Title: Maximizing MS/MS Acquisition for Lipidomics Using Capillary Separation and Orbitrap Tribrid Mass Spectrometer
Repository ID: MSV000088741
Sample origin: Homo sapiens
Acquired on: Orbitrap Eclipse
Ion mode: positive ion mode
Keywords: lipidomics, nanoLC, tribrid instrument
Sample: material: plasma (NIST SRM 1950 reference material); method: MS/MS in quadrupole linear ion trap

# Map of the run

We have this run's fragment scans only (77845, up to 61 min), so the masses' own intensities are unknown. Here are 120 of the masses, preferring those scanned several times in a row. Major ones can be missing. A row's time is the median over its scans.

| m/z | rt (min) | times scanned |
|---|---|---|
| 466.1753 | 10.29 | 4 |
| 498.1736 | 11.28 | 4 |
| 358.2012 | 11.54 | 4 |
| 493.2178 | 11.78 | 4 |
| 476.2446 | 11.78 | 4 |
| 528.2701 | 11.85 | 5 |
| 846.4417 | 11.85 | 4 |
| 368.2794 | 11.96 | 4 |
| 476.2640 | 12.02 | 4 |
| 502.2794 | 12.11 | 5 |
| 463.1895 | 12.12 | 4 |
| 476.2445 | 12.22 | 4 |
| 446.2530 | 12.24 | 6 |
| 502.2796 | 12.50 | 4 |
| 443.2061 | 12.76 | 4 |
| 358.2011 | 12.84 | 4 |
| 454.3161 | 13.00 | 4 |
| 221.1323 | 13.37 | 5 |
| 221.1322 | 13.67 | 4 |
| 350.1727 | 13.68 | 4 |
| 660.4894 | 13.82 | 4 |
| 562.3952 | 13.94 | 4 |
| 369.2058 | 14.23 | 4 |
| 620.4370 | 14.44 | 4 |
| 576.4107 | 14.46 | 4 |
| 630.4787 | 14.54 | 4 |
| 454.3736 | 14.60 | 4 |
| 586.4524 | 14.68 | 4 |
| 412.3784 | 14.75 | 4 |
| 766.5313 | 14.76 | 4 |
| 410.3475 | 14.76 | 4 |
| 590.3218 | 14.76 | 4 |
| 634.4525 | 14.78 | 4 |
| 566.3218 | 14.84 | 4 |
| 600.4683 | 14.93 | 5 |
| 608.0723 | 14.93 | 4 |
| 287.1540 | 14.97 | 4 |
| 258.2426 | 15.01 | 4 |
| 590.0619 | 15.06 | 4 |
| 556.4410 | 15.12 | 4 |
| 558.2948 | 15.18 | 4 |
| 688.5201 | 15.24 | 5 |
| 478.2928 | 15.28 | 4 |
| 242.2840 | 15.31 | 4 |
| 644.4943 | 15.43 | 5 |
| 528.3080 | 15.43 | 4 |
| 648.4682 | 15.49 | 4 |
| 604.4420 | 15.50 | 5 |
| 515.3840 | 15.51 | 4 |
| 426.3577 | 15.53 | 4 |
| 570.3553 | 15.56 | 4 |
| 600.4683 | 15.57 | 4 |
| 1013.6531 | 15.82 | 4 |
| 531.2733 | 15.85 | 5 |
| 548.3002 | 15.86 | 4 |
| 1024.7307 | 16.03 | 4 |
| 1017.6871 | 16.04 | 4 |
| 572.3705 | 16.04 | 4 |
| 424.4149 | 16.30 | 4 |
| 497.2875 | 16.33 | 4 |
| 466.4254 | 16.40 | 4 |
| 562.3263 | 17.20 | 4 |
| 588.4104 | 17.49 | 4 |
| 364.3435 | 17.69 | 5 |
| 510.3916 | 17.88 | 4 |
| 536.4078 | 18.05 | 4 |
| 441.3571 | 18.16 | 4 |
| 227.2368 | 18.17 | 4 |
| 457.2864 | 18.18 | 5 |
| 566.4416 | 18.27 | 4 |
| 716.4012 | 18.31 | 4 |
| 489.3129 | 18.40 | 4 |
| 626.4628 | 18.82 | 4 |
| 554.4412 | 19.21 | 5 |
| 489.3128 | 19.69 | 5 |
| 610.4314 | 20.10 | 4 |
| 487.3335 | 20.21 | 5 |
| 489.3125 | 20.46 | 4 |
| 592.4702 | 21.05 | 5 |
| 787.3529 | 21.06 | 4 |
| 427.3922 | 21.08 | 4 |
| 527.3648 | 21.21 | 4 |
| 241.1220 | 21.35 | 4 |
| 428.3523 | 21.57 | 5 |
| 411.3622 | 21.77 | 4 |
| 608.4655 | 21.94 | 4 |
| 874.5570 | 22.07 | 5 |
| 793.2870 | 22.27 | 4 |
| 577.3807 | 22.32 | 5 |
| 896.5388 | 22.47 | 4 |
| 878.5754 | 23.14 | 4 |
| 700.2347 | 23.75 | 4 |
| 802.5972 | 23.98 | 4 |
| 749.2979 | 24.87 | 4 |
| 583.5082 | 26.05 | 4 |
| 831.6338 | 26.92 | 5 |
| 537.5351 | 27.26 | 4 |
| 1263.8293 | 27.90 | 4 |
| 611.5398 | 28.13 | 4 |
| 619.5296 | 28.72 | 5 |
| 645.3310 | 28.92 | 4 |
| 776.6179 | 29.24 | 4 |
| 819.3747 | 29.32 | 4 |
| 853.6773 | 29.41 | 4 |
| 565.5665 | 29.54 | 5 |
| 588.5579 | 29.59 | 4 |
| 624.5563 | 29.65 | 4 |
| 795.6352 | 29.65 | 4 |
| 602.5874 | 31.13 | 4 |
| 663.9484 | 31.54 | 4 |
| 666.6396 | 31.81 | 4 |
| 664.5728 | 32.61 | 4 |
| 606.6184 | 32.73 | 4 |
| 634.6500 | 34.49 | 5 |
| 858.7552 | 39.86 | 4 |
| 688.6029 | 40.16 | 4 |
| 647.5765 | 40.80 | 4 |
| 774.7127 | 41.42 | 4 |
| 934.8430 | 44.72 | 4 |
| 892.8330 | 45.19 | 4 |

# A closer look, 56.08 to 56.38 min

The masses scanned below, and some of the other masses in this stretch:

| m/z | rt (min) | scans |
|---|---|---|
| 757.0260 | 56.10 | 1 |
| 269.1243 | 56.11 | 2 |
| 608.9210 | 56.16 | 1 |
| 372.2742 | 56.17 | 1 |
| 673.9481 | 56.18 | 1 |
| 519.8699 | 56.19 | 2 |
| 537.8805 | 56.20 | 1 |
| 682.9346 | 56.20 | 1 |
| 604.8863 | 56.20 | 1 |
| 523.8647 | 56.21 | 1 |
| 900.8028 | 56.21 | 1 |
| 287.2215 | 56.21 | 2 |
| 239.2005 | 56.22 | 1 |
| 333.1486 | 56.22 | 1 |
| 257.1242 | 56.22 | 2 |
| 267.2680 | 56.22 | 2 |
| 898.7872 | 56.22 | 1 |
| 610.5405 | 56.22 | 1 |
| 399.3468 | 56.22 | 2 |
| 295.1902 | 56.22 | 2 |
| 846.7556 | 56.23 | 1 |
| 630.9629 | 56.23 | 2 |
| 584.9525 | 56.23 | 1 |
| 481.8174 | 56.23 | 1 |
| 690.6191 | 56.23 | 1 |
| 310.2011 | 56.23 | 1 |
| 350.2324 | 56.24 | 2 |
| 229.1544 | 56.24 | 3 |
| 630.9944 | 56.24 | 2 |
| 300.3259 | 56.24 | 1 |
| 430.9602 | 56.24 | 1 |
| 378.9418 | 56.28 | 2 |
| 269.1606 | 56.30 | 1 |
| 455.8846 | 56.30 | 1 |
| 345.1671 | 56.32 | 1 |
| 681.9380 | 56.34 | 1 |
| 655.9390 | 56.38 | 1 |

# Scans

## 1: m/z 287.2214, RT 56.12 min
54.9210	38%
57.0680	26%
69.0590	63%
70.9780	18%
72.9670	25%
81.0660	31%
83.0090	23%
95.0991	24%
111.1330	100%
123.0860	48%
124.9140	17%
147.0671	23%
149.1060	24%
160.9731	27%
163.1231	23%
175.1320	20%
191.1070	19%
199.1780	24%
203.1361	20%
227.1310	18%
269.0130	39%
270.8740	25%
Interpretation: No confident formula. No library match.

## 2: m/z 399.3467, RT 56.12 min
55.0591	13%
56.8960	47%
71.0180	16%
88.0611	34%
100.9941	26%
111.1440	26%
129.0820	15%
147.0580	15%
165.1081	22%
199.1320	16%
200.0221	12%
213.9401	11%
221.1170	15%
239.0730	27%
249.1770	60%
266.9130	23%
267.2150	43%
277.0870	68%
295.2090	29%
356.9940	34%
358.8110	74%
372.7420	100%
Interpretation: Tentative composition C24H47O4+. Some main peaks are unassigned, so the spectrum may be mixed.

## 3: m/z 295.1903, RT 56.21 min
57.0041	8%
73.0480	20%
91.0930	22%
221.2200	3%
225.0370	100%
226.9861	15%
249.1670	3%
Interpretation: Reads as siloxane background ion. This scan alone may not settle the call. Confidence 0.93.

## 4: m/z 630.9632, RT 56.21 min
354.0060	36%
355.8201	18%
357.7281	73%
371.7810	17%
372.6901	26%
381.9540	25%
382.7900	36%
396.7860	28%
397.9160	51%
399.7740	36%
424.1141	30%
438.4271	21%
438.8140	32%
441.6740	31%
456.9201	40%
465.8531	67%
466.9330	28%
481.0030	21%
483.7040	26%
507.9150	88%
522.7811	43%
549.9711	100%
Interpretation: Reads as inorganic or metal-containing ion. Confidence 0.65.

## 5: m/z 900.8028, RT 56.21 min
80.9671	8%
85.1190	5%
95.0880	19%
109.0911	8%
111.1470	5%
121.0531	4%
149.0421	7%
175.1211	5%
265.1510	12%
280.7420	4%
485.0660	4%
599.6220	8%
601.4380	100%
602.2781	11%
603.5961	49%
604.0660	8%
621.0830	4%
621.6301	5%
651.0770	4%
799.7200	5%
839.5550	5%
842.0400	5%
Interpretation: Tentative composition C57H106NO6+. Some main peaks are unassigned, so the spectrum may be mixed.

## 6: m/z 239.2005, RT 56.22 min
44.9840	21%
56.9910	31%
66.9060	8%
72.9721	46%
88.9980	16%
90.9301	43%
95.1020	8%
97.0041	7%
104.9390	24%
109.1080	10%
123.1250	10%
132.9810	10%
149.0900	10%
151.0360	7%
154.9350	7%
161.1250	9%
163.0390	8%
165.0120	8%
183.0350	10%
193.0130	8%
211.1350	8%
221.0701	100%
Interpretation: Tentative composition C15H27O2+. Some main peaks are unassigned, so the spectrum may be mixed.

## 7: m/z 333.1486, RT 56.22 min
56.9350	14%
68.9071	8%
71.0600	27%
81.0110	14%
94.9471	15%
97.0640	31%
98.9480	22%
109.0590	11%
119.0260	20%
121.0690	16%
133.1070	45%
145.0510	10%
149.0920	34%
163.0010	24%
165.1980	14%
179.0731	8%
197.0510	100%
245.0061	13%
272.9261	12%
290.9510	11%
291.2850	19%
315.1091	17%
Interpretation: No confident formula. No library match.

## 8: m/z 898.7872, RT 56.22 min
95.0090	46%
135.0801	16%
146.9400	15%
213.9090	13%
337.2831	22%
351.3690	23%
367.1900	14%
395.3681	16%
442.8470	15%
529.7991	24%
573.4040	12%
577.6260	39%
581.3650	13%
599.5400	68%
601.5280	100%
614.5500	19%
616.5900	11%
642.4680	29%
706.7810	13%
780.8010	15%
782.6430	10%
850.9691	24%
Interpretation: Tentative composition C57H104NO6+.

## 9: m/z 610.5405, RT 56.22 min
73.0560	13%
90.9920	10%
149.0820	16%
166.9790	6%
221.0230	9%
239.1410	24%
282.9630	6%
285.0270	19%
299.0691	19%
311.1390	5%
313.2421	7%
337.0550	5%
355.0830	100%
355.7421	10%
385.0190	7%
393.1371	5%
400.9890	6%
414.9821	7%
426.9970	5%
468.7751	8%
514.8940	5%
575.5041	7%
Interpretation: Tentative composition C37H72NO5+.

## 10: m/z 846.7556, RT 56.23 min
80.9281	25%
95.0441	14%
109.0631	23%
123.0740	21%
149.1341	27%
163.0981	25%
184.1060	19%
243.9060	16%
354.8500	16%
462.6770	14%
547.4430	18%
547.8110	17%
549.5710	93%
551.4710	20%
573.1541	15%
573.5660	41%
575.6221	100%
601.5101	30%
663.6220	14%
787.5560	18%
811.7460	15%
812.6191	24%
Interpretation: Tentative composition C53H100NO6+.

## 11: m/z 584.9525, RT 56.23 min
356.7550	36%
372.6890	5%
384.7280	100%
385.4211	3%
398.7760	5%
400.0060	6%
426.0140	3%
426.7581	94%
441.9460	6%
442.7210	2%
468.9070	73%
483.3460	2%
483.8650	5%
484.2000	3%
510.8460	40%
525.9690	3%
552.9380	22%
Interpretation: Reads as inorganic or metal-containing ion. Confidence 0.65.

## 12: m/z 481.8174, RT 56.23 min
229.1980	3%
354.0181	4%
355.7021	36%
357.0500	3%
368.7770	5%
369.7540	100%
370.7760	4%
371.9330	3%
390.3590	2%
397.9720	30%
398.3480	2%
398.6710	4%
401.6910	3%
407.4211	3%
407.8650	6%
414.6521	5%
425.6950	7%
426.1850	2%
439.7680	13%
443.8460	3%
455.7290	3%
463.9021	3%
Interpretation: Reads as inorganic or metal-containing ion. Confidence 0.65.

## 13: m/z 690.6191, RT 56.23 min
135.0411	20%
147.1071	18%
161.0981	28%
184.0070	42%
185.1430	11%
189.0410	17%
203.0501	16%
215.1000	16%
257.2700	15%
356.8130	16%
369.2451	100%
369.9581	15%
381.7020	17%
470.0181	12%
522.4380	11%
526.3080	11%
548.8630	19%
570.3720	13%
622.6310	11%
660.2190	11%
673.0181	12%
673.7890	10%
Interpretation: Tentative composition C47H80NO2+. This scan alone may not settle the call. Some main peaks are unassigned, so the spectrum may be mixed.

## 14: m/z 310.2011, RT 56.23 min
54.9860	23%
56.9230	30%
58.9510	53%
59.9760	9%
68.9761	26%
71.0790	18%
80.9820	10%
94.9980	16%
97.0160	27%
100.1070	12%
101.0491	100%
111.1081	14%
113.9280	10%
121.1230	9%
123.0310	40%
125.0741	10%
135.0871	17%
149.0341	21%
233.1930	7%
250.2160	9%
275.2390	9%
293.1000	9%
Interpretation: Tentative composition C17H28NO4+. Some main peaks are unassigned, so the spectrum may be mixed.

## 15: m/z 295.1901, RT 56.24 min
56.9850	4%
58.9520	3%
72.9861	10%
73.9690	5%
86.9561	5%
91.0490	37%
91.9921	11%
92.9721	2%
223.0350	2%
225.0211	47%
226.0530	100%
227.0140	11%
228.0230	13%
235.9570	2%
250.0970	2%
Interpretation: Reads as siloxane background ion. This scan alone may not settle the call. Confidence 0.93.

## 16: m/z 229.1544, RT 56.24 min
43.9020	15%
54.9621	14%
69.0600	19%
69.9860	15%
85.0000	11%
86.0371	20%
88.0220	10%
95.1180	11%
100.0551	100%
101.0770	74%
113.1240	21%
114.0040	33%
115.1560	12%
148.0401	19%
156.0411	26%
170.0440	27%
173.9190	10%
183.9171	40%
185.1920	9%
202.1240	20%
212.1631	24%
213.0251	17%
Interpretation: Tentative composition C11H21N2O3+. This scan alone may not settle the call. Some main peaks are unassigned, so the spectrum may be mixed.

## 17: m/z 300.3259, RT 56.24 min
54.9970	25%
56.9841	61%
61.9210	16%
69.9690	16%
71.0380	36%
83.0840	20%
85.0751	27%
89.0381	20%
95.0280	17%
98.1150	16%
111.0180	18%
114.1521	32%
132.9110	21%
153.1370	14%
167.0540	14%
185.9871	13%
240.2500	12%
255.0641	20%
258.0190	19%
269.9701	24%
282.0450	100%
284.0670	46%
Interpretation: No confident formula. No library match.

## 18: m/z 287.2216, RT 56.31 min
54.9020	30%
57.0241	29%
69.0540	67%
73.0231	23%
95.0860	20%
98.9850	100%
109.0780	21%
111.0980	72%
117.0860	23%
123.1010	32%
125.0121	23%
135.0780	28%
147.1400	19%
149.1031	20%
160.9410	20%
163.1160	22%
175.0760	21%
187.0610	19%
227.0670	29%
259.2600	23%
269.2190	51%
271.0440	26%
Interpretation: Tentative composition C16H31O4+. Some main peaks are unassigned, so the spectrum may be mixed.

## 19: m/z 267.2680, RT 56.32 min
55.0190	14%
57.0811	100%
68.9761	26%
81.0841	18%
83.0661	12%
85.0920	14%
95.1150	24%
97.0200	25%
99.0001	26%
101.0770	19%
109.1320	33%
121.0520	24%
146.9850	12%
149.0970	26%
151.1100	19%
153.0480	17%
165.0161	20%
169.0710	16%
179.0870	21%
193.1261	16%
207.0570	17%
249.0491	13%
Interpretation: No confident formula. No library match.

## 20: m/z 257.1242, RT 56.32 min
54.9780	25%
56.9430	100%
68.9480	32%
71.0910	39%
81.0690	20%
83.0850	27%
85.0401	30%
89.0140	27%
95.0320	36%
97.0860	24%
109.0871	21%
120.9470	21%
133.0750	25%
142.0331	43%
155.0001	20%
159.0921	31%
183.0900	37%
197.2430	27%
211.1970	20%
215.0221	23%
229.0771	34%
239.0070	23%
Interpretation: No confident formula. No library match.

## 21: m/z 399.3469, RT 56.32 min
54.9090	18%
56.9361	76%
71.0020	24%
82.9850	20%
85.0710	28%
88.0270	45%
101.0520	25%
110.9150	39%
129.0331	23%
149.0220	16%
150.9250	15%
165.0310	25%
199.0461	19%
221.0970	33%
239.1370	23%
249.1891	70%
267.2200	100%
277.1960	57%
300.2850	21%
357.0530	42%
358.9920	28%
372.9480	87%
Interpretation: Tentative composition C24H47O4+. This scan alone may not settle the call. Some main peaks are unassigned, so the spectrum may be mixed.

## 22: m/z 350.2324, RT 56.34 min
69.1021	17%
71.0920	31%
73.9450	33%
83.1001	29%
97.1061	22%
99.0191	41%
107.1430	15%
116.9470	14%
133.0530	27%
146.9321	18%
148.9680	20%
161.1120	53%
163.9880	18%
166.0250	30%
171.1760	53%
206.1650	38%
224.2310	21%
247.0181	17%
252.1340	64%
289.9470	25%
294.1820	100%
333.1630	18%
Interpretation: Tentative composition C20H32NO4+. Some main peaks are unassigned, so the spectrum may be mixed.

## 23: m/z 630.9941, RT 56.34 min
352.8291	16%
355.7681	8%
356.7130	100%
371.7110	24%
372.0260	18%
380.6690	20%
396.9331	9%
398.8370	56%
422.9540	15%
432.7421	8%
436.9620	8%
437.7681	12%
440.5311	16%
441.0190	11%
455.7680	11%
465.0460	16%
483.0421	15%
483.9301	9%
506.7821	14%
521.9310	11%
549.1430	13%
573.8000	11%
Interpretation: Reads as inorganic or metal-containing ion. Confidence 0.65.

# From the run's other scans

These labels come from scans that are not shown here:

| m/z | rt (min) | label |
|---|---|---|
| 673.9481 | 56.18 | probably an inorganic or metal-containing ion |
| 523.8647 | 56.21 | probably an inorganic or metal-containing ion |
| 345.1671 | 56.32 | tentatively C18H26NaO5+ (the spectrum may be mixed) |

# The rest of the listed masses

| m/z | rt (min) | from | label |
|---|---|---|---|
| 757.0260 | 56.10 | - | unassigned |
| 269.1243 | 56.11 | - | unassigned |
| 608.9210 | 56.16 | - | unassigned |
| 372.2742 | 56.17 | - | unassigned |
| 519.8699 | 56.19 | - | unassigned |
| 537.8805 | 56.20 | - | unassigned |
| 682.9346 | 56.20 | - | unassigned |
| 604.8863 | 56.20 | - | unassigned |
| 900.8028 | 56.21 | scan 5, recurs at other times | tentatively C57H106NO6+ (the spectrum may be mixed) (perhaps background, or a peak's tail) |
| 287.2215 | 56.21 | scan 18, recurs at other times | tentatively C16H31O4+ (the spectrum may be mixed) (perhaps background, or a peak's tail) |
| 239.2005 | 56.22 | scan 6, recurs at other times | tentatively C15H27O2+ (the spectrum may be mixed) (perhaps background, or a peak's tail) |
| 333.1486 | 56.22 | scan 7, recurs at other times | unassigned (perhaps background, or a peak's tail) |
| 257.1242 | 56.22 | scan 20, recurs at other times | unassigned (perhaps background, or a peak's tail) |
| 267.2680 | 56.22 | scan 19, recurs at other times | unassigned (perhaps background, or a peak's tail) |
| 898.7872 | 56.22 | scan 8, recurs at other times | tentatively C57H104NO6+ (perhaps background, or a peak's tail) |
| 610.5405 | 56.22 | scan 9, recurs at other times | tentatively C37H72NO5+ (perhaps background, or a peak's tail) |
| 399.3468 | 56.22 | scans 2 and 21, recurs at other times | tentatively C24H47O4+ (the spectrum may be mixed) (perhaps background, or a peak's tail) |
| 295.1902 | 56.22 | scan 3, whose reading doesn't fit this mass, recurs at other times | unassigned (perhaps background, or a peak's tail) |
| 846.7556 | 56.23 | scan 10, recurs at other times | tentatively C53H100NO6+ (perhaps background, or a peak's tail) |
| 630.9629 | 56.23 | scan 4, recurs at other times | probably an inorganic or metal-containing ion (perhaps background, or a peak's tail) |
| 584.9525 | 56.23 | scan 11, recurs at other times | probably an inorganic or metal-containing ion (perhaps background, or a peak's tail) |
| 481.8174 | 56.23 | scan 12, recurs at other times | probably an inorganic or metal-containing ion (perhaps background, or a peak's tail) |
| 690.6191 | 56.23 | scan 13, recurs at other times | tentatively C47H80NO2+ (the spectrum may be mixed) (perhaps background, or a peak's tail) |
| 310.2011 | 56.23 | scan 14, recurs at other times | tentatively C17H28NO4+ (the spectrum may be mixed) (perhaps background, or a peak's tail) |
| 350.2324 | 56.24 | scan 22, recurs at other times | tentatively C20H32NO4+ (the spectrum may be mixed) (perhaps background, or a peak's tail) |
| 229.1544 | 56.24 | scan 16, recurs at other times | tentatively C11H21N2O3+ (the spectrum may be mixed) (perhaps background, or a peak's tail) |
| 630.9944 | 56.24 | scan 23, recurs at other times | probably an inorganic or metal-containing ion (perhaps background, or a peak's tail) |
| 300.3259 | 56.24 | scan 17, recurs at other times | unassigned (perhaps background, or a peak's tail) |
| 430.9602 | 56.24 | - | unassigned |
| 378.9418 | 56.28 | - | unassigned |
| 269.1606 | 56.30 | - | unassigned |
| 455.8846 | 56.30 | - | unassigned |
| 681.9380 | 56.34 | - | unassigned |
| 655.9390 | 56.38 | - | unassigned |